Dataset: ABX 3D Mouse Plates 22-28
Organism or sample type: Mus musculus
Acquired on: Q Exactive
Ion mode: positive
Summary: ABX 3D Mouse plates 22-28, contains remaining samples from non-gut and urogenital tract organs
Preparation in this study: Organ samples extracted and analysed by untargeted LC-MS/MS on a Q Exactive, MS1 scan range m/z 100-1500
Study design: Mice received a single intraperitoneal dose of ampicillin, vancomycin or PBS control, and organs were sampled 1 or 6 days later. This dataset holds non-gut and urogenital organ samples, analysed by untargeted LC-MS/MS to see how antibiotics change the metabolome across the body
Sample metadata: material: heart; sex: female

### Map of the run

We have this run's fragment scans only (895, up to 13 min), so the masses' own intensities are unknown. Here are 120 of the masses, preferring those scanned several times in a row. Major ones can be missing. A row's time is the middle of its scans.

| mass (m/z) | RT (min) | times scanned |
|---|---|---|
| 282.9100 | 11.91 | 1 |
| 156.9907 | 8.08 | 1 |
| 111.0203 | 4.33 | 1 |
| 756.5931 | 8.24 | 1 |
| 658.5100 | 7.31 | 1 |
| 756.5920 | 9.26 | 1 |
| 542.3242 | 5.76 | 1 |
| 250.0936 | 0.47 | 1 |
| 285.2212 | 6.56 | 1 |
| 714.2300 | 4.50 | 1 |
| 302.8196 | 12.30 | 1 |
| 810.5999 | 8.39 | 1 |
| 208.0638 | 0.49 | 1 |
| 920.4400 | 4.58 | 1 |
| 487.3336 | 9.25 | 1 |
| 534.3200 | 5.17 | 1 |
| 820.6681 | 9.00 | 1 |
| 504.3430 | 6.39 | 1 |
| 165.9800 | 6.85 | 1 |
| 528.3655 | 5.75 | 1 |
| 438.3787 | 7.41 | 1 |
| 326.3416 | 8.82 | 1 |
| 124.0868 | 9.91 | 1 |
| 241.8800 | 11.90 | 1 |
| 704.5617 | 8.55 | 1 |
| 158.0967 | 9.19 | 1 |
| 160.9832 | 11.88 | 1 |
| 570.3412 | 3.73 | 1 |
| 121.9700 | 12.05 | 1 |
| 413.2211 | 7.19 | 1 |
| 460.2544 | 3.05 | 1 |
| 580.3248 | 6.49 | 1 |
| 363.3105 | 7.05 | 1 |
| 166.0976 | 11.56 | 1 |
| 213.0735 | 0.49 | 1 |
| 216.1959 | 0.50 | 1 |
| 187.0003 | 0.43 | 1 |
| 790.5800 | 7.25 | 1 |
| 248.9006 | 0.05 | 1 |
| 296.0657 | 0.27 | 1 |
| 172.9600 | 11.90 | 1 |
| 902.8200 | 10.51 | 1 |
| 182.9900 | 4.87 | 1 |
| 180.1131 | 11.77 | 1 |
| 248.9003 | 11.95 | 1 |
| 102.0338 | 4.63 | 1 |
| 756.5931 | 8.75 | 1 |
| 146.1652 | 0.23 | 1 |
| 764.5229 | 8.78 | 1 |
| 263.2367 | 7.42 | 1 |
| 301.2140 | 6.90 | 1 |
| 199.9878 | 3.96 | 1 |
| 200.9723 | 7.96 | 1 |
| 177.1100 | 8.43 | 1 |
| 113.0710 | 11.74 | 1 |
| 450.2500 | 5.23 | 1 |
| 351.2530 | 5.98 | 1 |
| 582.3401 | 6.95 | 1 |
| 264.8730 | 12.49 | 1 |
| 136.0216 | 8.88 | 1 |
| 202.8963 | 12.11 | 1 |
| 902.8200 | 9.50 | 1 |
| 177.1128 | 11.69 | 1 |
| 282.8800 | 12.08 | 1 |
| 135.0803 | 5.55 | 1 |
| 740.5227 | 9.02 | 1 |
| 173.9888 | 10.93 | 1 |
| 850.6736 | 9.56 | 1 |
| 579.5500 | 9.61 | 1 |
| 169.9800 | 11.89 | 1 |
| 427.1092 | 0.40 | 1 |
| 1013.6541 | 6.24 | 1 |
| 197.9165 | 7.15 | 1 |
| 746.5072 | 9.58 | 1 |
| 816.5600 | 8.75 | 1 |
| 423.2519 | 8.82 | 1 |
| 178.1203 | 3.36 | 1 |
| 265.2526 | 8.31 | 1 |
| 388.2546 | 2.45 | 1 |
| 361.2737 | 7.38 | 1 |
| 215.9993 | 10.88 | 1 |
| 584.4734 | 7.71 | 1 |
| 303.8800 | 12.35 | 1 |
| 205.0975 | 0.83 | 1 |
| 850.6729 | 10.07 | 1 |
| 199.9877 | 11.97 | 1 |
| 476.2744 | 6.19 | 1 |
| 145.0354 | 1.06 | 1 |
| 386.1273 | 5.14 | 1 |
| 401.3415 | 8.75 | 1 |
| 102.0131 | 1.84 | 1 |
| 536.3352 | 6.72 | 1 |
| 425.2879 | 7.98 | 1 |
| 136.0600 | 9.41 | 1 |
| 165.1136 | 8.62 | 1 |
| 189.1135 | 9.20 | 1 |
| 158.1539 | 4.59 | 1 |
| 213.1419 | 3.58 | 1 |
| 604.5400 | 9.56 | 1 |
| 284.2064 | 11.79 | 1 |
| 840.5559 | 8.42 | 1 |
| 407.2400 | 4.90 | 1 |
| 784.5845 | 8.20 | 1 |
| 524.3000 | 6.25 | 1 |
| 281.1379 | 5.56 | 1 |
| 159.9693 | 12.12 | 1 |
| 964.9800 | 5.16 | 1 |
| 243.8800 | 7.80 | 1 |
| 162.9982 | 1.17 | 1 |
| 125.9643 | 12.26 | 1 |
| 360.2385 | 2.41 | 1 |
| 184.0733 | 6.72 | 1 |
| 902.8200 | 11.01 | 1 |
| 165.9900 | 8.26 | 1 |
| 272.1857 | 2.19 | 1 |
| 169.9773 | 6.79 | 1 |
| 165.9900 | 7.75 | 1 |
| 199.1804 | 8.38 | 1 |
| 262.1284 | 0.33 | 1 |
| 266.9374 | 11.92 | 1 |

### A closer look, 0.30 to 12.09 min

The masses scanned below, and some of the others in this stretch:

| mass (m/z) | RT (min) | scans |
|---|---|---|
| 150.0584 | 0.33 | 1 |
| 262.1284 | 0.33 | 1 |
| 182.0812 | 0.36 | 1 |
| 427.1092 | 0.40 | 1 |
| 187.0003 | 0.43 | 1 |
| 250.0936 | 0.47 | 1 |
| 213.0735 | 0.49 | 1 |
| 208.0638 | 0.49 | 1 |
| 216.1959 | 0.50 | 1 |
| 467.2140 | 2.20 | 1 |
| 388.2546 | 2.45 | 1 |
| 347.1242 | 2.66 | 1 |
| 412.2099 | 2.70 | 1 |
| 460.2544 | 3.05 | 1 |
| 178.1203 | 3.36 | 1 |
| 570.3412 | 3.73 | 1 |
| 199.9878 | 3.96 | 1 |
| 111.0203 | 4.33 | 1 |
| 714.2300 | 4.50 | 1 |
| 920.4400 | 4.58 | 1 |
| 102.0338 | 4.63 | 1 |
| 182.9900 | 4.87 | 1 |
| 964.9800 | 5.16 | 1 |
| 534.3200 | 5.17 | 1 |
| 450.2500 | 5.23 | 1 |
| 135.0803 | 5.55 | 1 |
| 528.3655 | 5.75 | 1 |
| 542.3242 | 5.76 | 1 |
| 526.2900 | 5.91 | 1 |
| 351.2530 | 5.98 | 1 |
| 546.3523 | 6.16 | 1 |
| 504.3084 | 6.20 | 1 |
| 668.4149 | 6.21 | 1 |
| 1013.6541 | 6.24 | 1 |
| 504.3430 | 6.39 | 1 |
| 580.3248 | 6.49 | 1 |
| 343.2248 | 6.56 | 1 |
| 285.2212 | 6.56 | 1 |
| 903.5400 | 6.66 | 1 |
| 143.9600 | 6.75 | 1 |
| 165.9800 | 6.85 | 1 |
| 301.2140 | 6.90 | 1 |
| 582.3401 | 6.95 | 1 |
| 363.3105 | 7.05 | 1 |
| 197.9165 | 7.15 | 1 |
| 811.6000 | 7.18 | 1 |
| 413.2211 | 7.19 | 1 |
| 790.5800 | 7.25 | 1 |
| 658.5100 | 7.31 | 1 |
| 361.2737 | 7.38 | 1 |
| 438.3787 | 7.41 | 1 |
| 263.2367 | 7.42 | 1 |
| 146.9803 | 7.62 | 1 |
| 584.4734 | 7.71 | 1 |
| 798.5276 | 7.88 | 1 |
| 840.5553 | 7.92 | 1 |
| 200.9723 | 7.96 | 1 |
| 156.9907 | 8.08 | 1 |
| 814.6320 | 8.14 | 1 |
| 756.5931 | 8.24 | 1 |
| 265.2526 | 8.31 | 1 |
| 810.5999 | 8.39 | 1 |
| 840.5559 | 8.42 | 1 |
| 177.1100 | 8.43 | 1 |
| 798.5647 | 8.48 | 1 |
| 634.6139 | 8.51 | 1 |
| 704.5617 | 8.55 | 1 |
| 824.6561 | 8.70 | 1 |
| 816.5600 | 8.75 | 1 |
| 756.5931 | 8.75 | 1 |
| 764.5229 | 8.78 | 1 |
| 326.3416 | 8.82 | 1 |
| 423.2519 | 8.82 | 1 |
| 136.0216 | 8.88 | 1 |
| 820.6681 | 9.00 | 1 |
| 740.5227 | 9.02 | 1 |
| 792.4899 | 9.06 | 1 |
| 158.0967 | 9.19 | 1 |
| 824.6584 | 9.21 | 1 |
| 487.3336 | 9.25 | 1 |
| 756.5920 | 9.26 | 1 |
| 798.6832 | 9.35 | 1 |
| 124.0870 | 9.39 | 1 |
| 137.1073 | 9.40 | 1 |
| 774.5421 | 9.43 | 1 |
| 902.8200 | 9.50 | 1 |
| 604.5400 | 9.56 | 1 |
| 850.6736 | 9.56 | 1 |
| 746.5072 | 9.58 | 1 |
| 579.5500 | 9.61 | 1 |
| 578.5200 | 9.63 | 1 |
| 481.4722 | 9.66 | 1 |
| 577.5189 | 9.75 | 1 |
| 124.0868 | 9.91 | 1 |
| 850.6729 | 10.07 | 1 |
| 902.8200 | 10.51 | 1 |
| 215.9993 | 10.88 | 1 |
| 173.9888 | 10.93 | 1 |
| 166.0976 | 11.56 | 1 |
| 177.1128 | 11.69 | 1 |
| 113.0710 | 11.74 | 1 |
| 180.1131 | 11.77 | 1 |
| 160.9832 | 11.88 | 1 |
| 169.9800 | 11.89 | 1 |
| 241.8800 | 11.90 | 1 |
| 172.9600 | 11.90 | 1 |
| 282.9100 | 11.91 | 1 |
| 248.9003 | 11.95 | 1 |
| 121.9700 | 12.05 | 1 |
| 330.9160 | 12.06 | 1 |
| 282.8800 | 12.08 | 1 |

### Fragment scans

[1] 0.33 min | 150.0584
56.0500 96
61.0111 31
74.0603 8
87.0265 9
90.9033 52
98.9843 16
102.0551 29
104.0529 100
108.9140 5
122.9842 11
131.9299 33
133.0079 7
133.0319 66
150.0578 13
Tentative: Methionine (C5H11NO2S, [M+H]+), CSCCC(N)C(=O)O, or a close isomer.
Peak assignments: 56.0500 = C3H6N+ (loss of C2H6O2S); 61.0111 = C2H5S+ (loss of C3H7NO2); 74.0603 = C3H8NO+ (loss of C2H4OS); 87.0265 = C4H7S+ (loss of CH5NO2); 102.0551 = C4H8NO2+ (loss of CH4S); 104.0529 = C4H10NS+ (loss of CH2O2); 133.0319 = C5H9O2S+ (loss of NH3); 150.0578 = C5H12NO2S+ precursor

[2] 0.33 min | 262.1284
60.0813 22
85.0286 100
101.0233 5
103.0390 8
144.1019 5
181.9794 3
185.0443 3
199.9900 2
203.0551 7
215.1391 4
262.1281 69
C11H19NO6, seen as [M+H]+: CAR 4:1;O2.
Peak assignments: 60.0813 = C3H10N+; 85.0286 = C4H5O2+ (loss of C7H15NO4); 101.0233 = C4H5O3+ (loss of C7H15NO3); 103.0390 = C4H7O3+ (loss of C7H13NO3); 144.1019 = C7H14NO2+ (loss of C4H6O4); 185.0443 = C8H9O5+; 203.0551 = C8H11O6+ (loss of C3H9N); 262.1281 = C11H20NO6+ precursor

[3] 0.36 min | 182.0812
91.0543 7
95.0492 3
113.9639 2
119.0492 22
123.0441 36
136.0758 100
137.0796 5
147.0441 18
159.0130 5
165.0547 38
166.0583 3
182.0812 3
Tyrosine, C9H11NO3, [M+H]+, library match (level 2). SMILES O=C(O)C(N)Cc1ccc(O)cc1.
Peak assignments: 91.0543 = C7H7+ (loss of C2H5NO3); 95.0492 = C6H7O+ (loss of C3H5NO2); 119.0492 = C8H7O+ (loss of CH5NO2); 123.0441 = C7H7O2+ (loss of C2H5NO); 136.0758 = C8H10NO+ (loss of CH2O2); 147.0441 = C9H7O2+ (loss of H2O + NH3); 165.0547 = C9H9O3+ (loss of NH3); 182.0812 = C9H12NO3+ precursor

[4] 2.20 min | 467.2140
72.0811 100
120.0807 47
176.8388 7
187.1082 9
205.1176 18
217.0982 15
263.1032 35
Likely formula C21H30N4O8 ([M+H]+, ion C21H31N4O8+).
Ranked candidates for C21H30N4O8 [M+H]+: CC(C)C(NC(=O)C(CC(=O)O)NC(=O)C(N)Cc1ccccc1)C(=O)NC(CO)C(=O)O (in silico), p=15%; CC(C)C(NC(=O)C(Cc1ccccc1)NC(=O)C(N)CC(=O)O)C(=O)NC(CO)C(=O)O (in silico), p=5%; none of these, p=80%
Peak assignments: 72.0811 = C4H10N+; 120.0807 = C8H10N+; 187.1082 = C8H15N2O3+; 205.1176 = C8H17N2O4+; 217.0982 = C12H13N2O2+; 263.1032 = C13H15N2O4+

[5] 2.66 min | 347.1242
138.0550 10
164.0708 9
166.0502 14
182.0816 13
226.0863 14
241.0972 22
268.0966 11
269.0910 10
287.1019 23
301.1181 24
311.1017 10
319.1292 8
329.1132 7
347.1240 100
Likely formula C17H18N2O6 ([M+H]+, ion C17H19N2O6+).
Peak assignments: 138.0550 = C7H8NO2+; 164.0708 = C9H10NO2+ (loss of C8H9NO4); 166.0502 = C8H8NO3+ (loss of C9H11NO3); 182.0816 = C9H12NO3+ (loss of C8H7NO3); 226.0863 = C14H12NO2+ (loss of C3H7NO4); 241.0972 = C14H13N2O2+ (loss of C3H6O4); 268.0966 = C16H14NO3+ (loss of CH5NO3); 287.1019 = C15H15N2O4+ (loss of C2H4O2); 301.1181 = C16H17N2O4+ (loss of CH2O2); 311.1017 = C17H15N2O4+ (loss of 2 H2O); 319.1292 = C16H19N2O5+ (loss of CO); 329.1132 = C17H17N2O5+ (loss of H2O); 347.1240 = C17H19N2O6+ precursor

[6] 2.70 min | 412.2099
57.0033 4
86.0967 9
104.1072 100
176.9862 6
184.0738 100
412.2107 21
Likely formula C17H34NO8P ([M+H]+, ion C17H35NO8P+). Likely class: Glycerophospholipids.
Peak assignments: 86.0967 = C5H12N+; 104.1072 = C5H14NO+; 184.0738 = C5H15NO4P+; 412.2107 = C17H35NO8P+ precursor

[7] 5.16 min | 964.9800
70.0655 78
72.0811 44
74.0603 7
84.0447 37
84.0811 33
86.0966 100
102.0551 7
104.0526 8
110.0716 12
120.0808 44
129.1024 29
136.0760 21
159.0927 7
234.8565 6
Fragments with one fitting formula: 136.0760 C8H10NO+, 129.1024 C6H13N2O+, 120.0808 C8H10N+, 110.0716 C5H8N3+, 102.0551 C4H8NO2+, 86.0966 C5H12N+, 84.0811 C5H10N+, 84.0447 C4H6NO+, 74.0603 C3H8NO+, 72.0811 C4H10N+, 70.0655 C4H8N+. No formula scored well. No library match.

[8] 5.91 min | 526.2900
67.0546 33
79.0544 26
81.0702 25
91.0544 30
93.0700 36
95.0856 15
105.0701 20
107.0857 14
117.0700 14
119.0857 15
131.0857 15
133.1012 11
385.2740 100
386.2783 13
The ion is C27H45NO7P+. Likely class: Glycerophospholipids.
Peak assignments: 67.0546 = C5H7+; 79.0544 = C6H7+; 81.0702 = C6H9+; 91.0544 = C7H7+; 93.0700 = C7H9+; 95.0856 = C7H11+; 105.0701 = C8H9+; 107.0857 = C8H11+; 117.0700 = C9H9+; 119.0857 = C9H11+; 131.0857 = C10H11+; 133.1012 = C10H13+; 385.2740 = C25H37O3+ (loss of C2H8NO4P)

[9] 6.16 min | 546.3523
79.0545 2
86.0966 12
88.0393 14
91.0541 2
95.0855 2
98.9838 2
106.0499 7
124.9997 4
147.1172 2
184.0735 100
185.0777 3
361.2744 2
The ion is C28H53NO7P+. Likely class: Glycerophospholipids.
Peak assignments: 86.0966 = C5H12N+; 88.0393 = C3H6NO2+; 106.0499 = C3H8NO3+; 184.0735 = C5H15NO4P+

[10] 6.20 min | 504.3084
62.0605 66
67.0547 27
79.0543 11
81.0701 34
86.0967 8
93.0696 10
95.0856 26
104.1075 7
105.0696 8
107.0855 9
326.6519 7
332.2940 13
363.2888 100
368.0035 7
The ion is C25H47NO7P+. Likely class: Glycerophospholipids.
Peak assignments: 62.0605 = C2H8NO+; 67.0547 = C5H7+; 79.0543 = C6H7+; 81.0701 = C6H9+; 86.0967 = C5H12N+; 93.0696 = C7H9+; 95.0856 = C7H11+; 104.1075 = C5H14NO+; 105.0696 = C8H9+; 107.0855 = C8H11+; 332.2940 = C22H38NO+ (loss of C3H9O6P); 363.2888 = C23H39O3+ (loss of C2H8NO4P)

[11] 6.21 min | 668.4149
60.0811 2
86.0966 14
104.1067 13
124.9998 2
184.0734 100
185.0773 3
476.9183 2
Tentatively the lipid PC 24:1;O3 (C32H62NO11P, [M+H]+). This ion alone may not settle the call.
Peak assignments: 86.0966 = C5H12N+; 104.1067 = C5H14NO+; 184.0734 = C5H15NO4P+

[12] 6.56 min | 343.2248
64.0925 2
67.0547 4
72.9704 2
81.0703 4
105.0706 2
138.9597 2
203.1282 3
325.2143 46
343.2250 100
Likely formula C20H32O3 ([M+Na]+, ion C20H32NaO3+).
Peak assignments: 67.0547 = C5H7+; 81.0703 = C6H9+; 105.0706 = C8H9+; 325.2143 = C20H30NaO2+ (loss of H2O); 343.2250 = C20H32NaO3+ precursor

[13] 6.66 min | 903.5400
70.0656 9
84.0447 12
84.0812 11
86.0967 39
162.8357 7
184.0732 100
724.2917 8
Fragments with one fitting formula: 86.0967 C5H12N+, 84.0812 C5H10N+, 84.0447 C4H6NO+, 70.0656 C4H8N+. No formula scored well. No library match.

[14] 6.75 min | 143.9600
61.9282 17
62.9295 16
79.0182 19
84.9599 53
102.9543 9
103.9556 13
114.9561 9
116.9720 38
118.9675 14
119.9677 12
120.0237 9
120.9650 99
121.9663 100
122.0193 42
Likely inorganic or metal-containing ion.

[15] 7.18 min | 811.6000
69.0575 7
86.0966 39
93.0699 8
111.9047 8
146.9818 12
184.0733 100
Fragments with one fitting formula: 93.0699 C7H9+, 86.0966 C5H12N+. No formula scored well. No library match.

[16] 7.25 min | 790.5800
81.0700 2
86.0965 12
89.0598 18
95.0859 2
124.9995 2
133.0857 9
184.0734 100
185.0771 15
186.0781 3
Fragments with one fitting formula: 133.0857 C6H13O3+, 89.0598 C4H9O2+, 86.0965 C5H12N+. No formula scored well. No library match.

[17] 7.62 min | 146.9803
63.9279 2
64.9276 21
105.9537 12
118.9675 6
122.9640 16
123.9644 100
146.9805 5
Likely inorganic or metal-containing ion.

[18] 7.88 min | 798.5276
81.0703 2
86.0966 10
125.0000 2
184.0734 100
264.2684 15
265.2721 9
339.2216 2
Best ion formula, uncertain: C43H77NO10P+. A better scan would help confirm this.
Peak assignments: 86.0966 = C5H12N+; 184.0734 = C5H15NO4P+; 264.2684 = C18H34N+

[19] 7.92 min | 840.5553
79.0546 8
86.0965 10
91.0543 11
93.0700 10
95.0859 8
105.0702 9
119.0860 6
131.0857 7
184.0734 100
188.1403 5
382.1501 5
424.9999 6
The ion is best explained as C49H79NO8P+.
Peak assignments: 79.0546 = C6H7+; 86.0965 = C5H12N+; 91.0543 = C7H7+; 93.0700 = C7H9+; 95.0859 = C7H11+; 105.0702 = C8H9+; 119.0860 = C9H11+; 131.0857 = C10H11+; 184.0734 = C5H15NO4P+

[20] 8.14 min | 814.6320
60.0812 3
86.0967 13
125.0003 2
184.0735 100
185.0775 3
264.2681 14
PC 38:2, C46H88NO8P, [M+H]+; phosphatidylcholine by its class-specific fragments.
Peak assignments: 86.0967 = C5H12N+; 184.0735 = C5H15NO4P+; 264.2681 = C18H34N+

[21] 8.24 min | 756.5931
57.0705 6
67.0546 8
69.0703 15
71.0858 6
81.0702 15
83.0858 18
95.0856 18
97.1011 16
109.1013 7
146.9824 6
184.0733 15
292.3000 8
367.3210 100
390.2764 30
Best ion formula, uncertain: C43H83NO7P+. A better scan would help confirm this.
Peak assignments: 57.0705 = C4H9+; 67.0546 = C5H7+; 69.0703 = C5H9+; 71.0858 = C5H11+; 81.0702 = C6H9+; 83.0858 = C6H11+; 95.0856 = C7H11+; 97.1011 = C7H13+; 109.1013 = C8H13+; 184.0733 = C5H15NO4P+; 292.3000 = C20H38N+; 367.3210 = C23H43O3+; 390.2764 = C20H41NO4P+

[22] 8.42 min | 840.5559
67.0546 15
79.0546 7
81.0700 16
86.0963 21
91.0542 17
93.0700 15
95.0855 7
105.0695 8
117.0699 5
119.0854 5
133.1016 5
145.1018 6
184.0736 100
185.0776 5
Precursor ion composition C49H79NO8P+; no structure assigned.
Peak assignments: 67.0546 = C5H7+; 79.0546 = C6H7+; 81.0700 = C6H9+; 86.0963 = C5H12N+; 91.0542 = C7H7+; 93.0700 = C7H9+; 95.0855 = C7H11+; 105.0695 = C8H9+; 117.0699 = C9H9+; 119.0854 = C9H11+; 133.1016 = C10H13+; 145.1018 = C11H13+; 184.0736 = C5H15NO4P+

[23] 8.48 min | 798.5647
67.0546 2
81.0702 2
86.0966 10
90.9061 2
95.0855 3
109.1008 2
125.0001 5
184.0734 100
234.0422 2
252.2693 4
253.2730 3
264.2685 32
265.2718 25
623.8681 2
Best ion formula, uncertain: C44H81NO9P+. The call may need more than this one scan.
Peak assignments: 86.0966 = C5H12N+; 125.0001 = C2H6O4P+; 184.0734 = C5H15NO4P+; 264.2685 = C18H34N+

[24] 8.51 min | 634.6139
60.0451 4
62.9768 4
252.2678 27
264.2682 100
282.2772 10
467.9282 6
Likely formula C41H79NO3 ([M+H]+, ion C41H80NO3+).
Peak assignments: 60.0451 = C2H6NO+; 252.2678 = C17H34N+; 264.2682 = C18H34N+

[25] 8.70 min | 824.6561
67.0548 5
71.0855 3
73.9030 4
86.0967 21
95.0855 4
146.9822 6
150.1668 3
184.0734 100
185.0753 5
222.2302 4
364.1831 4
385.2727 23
Likely the lipid PC O-40:4 (C48H90NO7P, [M+H]+).
Peak assignments: 67.0548 = C5H7+; 86.0967 = C5H12N+; 95.0855 = C7H11+; 184.0734 = C5H15NO4P+

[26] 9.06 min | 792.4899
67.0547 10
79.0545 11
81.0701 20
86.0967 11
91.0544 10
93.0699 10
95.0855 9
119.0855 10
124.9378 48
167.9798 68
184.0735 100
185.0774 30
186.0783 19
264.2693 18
Fragments with one fitting formula: 119.0855 C9H11+, 95.0855 C7H11+, 93.0699 C7H9+, 91.0544 C7H7+, 86.0967 C5H12N+, 81.0701 C6H9+, 79.0545 C6H7+, 67.0547 C5H7+. No formula scored well. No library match.

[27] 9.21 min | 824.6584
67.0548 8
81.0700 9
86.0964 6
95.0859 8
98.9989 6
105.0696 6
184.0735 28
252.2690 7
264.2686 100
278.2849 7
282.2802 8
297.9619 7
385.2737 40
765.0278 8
Tentatively the lipid HexCer 40:0;O3 (C46H91NO9, [M+Na]+). This ion alone may not settle the call.
Peak assignments: 67.0548 = C5H7+; 81.0700 = C6H9+; 86.0964 = C5H12N+; 95.0859 = C7H11+; 105.0696 = C8H9+; 252.2690 = C17H34N+; 264.2686 = C18H34N+; 278.2849 = C19H36N+; 282.2802 = C18H36NO+; 385.2737 = C25H37O3+

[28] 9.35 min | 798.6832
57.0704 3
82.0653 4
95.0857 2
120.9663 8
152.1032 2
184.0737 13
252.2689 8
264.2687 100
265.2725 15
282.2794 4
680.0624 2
hexosylceramide; HexCer 18:1;O2/23:0; C47H91NO8; [M+H]+.
Peak assignments: 252.2689 = C17H34N+; 264.2687 = C18H34N+

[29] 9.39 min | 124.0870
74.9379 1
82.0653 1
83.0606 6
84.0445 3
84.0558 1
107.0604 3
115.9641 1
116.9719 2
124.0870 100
The ion is C6H10N3+.
Peak assignments: 82.0653 = C5H8N+ (loss of CH2N2); 83.0606 = C4H7N2+ (loss of C2H3N); 84.0558 = C3H6N3+ (loss of C3H4); 107.0604 = C6H7N2+ (loss of NH3); 124.0870 = C6H10N3+ precursor

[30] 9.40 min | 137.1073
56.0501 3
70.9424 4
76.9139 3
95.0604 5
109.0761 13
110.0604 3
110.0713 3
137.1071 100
The ion is C8H13N2+.
Peak assignments: 56.0501 = C3H6N+ (loss of C5H7N); 95.0604 = C5H7N2+ (loss of C3H6); 109.0761 = C6H9N2+ (loss of C2H4); 137.1071 = C8H13N2+ precursor

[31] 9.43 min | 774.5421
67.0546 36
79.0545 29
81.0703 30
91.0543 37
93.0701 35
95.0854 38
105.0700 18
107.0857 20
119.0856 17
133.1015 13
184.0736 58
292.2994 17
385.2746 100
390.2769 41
The ion is C45H77NO7P+. Likely class: Glycerophospholipids.
Peak assignments: 67.0546 = C5H7+; 79.0545 = C6H7+; 81.0703 = C6H9+; 91.0543 = C7H7+; 93.0701 = C7H9+; 95.0854 = C7H11+; 105.0700 = C8H9+; 107.0857 = C8H11+; 119.0856 = C9H11+; 133.1015 = C10H13+; 184.0736 = C5H15NO4P+; 292.2994 = C20H38N+; 385.2746 = C25H37O3+; 390.2769 = C20H41NO4P+

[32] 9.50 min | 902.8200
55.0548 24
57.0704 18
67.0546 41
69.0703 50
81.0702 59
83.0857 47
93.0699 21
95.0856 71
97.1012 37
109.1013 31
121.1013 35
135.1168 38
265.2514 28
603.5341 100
Lipid: TG 54:3 (C57H104O6, [M+NH4]+).
Peak assignments: 55.0548 = C4H7+; 57.0704 = C4H9+; 67.0546 = C5H7+; 69.0703 = C5H9+; 81.0702 = C6H9+; 83.0857 = C6H11+; 93.0699 = C7H9+; 95.0856 = C7H11+; 97.1012 = C7H13+; 109.1013 = C8H13+; 121.1013 = C9H13+; 135.1168 = C10H15+; 603.5341 = C39H71O4+

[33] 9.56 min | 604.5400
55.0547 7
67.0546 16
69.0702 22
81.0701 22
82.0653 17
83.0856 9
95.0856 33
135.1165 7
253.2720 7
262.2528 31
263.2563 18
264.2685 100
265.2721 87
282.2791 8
Fragments with one fitting formula: 135.1165 C10H15+, 95.0856 C7H11+, 83.0856 C6H11+, 82.0653 C5H8N+, 81.0701 C6H9+, 69.0702 C5H9+, 67.0546 C5H7+, 55.0547 C4H7+. No formula scored well. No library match.

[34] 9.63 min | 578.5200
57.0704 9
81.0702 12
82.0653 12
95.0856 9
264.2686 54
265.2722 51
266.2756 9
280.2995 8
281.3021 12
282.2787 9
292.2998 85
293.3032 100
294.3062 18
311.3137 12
Fragments with one fitting formula: 95.0856 C7H11+, 82.0653 C5H8N+, 81.0702 C6H9+, 57.0704 C4H9+. No formula scored well. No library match.

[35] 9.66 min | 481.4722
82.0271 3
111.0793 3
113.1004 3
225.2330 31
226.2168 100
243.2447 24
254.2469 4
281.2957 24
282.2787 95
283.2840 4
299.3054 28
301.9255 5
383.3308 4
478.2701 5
Likely formula C30H60N2O2 ([M+H]+, ion C30H61N2O2+).
Ranked candidates for C30H60N2O2 [M+H]+: CCCCCCCCCCCCCCCC(=O)NCCNC(=O)CCCCCCCCCCC (in silico), p=18%; none of these, p=82%
Peak assignments: 225.2330 = C14H29N2+; 226.2168 = C14H28NO+; 281.2957 = C18H37N2+; 282.2787 = C18H36NO+ (loss of C12H25NO); 299.3054 = C18H39N2O+ (loss of C12H22O)

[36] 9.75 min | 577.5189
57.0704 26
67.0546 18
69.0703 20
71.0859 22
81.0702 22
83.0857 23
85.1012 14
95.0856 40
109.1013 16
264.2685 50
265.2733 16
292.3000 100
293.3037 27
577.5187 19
The ion is C37H69O4+. Likely class: Glycerolipids.
Peak assignments: 57.0704 = C4H9+; 67.0546 = C5H7+; 69.0703 = C5H9+; 71.0859 = C5H11+; 81.0702 = C6H9+; 83.0857 = C6H11+; 85.1012 = C6H13+; 95.0856 = C7H11+; 109.1013 = C8H13+; 577.5187 = C37H69O4+ precursor

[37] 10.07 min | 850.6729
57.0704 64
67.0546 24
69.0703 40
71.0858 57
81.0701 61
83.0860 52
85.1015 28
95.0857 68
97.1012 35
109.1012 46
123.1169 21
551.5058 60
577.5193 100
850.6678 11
Likely the lipid HexCer 42:1;O3 (C48H93NO9, [M+Na]+). This ion alone may not settle the call.
Peak assignments: 57.0704 = C4H9+; 67.0546 = C5H7+; 69.0703 = C5H9+; 71.0858 = C5H11+; 81.0701 = C6H9+; 83.0860 = C6H11+; 85.1015 = C6H13+; 95.0857 = C7H11+; 97.1012 = C7H13+; 109.1012 = C8H13+; 123.1169 = C9H15+; 551.5058 = C35H67O4+; 850.6678 = C48H93NNaO9+ precursor

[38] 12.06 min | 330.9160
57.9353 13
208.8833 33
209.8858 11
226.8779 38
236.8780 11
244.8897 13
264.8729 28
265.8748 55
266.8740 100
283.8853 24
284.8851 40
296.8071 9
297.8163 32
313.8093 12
Likely inorganic or metal-containing ion.

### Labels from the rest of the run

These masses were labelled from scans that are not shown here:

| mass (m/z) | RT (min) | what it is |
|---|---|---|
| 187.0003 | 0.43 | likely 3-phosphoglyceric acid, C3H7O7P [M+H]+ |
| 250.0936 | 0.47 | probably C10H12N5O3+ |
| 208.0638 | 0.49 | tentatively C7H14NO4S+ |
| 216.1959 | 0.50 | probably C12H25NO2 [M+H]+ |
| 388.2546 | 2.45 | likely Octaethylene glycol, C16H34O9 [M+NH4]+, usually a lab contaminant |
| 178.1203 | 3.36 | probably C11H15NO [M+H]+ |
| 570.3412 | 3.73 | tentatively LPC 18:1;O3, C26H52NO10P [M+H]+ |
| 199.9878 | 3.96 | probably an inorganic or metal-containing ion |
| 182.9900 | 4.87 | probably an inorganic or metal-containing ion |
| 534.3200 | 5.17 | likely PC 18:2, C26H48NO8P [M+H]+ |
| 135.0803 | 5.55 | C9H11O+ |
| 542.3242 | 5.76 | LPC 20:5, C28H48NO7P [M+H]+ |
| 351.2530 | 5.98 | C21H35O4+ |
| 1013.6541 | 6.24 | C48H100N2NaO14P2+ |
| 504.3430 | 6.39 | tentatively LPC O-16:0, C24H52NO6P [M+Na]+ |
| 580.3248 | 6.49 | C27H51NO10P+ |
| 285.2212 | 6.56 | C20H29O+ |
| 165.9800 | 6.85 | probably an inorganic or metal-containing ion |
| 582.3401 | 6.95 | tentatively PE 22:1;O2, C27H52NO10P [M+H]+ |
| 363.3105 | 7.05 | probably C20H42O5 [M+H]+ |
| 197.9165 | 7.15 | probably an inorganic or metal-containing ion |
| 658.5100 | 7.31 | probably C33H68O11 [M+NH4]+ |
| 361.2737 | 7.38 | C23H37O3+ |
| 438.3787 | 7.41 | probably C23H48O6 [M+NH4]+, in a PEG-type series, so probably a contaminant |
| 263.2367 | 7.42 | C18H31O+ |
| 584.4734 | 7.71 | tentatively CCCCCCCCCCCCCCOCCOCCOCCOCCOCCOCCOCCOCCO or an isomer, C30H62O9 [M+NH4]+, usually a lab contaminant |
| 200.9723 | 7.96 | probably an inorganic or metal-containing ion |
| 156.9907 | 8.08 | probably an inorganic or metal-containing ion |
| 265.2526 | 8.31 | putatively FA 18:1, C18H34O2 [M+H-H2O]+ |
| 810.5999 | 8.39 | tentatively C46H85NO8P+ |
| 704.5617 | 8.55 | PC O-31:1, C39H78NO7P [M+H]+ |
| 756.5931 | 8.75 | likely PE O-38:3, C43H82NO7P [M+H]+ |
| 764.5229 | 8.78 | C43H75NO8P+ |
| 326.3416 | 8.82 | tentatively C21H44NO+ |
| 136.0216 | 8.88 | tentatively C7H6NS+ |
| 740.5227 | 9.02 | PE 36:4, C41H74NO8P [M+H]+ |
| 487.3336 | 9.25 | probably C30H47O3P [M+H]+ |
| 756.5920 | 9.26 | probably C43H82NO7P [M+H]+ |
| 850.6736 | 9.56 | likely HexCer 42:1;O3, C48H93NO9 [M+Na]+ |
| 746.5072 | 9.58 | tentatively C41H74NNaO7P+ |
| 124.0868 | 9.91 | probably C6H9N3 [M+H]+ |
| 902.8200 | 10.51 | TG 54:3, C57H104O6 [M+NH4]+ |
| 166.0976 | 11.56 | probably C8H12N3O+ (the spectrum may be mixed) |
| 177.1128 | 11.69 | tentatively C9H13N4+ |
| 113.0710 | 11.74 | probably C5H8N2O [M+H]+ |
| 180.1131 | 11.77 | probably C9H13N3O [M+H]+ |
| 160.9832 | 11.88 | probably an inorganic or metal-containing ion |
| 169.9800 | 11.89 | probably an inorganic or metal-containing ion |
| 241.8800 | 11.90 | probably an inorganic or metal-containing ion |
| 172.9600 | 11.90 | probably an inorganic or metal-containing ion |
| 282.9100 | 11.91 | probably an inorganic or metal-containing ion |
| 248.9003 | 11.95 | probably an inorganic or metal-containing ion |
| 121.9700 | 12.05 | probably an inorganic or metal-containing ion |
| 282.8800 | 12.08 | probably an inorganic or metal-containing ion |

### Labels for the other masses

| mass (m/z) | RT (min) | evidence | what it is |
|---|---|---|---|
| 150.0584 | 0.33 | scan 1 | tentatively Methionine or an isomer, C5H11NO2S [M+H]+ |
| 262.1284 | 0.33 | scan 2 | putatively CAR 4:1;O2, C11H19NO6 [M+H]+ |
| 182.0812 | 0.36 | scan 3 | putatively Tyrosine, C9H11NO3 [M+H]+ |
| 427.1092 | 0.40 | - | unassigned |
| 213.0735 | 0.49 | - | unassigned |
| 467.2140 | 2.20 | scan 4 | probably C21H30N4O8 [M+H]+ |
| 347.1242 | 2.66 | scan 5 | probably C17H18N2O6 [M+H]+ |
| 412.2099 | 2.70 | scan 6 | probably C17H34NO8P [M+H]+ |
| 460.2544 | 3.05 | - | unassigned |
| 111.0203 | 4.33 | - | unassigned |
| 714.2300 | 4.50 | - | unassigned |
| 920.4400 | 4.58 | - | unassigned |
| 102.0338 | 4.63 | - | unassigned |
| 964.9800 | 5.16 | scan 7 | unassigned |
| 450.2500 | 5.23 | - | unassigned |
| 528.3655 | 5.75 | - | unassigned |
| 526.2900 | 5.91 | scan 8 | C27H45NO7P+ |
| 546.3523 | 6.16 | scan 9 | C28H53NO7P+ |
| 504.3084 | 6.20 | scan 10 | C25H47NO7P+ |
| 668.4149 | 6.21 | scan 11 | tentatively PC 24:1;O3, C32H62NO11P [M+H]+ |
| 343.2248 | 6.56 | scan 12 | probably C20H32O3 [M+Na]+ |
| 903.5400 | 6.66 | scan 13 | unassigned |
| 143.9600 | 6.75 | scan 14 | probably an inorganic or metal-containing ion |
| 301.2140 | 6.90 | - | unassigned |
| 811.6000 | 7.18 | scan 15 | unassigned |
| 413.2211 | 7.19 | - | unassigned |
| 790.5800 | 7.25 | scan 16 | unassigned |
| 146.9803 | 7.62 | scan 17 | probably an inorganic or metal-containing ion |
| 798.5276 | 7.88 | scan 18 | tentatively C43H77NO10P+ |
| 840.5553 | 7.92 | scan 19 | C49H79NO8P+ |
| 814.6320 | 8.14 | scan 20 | PC 38:2, C46H88NO8P [M+H]+ |
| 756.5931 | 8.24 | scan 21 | tentatively C43H83NO7P+ |
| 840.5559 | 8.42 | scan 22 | C49H79NO8P+ |
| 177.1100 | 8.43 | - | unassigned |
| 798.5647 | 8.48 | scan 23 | tentatively C44H81NO9P+ |
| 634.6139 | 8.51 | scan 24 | probably C41H79NO3 [M+H]+ |
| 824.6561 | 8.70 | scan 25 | likely PC O-40:4, C48H90NO7P [M+H]+ |
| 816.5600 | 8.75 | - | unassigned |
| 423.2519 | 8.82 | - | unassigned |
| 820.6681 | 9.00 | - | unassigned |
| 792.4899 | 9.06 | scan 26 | unassigned |
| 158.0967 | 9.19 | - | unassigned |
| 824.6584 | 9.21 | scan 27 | tentatively HexCer 40:0;O3, C46H91NO9 [M+Na]+ |
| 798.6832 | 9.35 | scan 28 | HexCer 18:1;O2/23:0, C47H91NO8 [M+H]+ |
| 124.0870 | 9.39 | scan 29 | C6H10N3+ |
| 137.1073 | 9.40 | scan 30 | C8H13N2+ |
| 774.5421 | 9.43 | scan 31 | C45H77NO7P+ |
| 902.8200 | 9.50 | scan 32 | TG 54:3, C57H104O6 [M+NH4]+ |
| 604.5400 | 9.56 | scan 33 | unassigned |
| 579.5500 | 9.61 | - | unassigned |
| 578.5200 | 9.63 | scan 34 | unassigned |
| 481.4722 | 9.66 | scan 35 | probably C30H60N2O2 [M+H]+ |
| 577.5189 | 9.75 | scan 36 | C37H69O4+ |
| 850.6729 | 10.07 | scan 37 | likely HexCer 42:1;O3, C48H93NO9 [M+Na]+ |
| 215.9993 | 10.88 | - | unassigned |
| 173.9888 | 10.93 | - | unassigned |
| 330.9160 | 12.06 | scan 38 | probably an inorganic or metal-containing ion |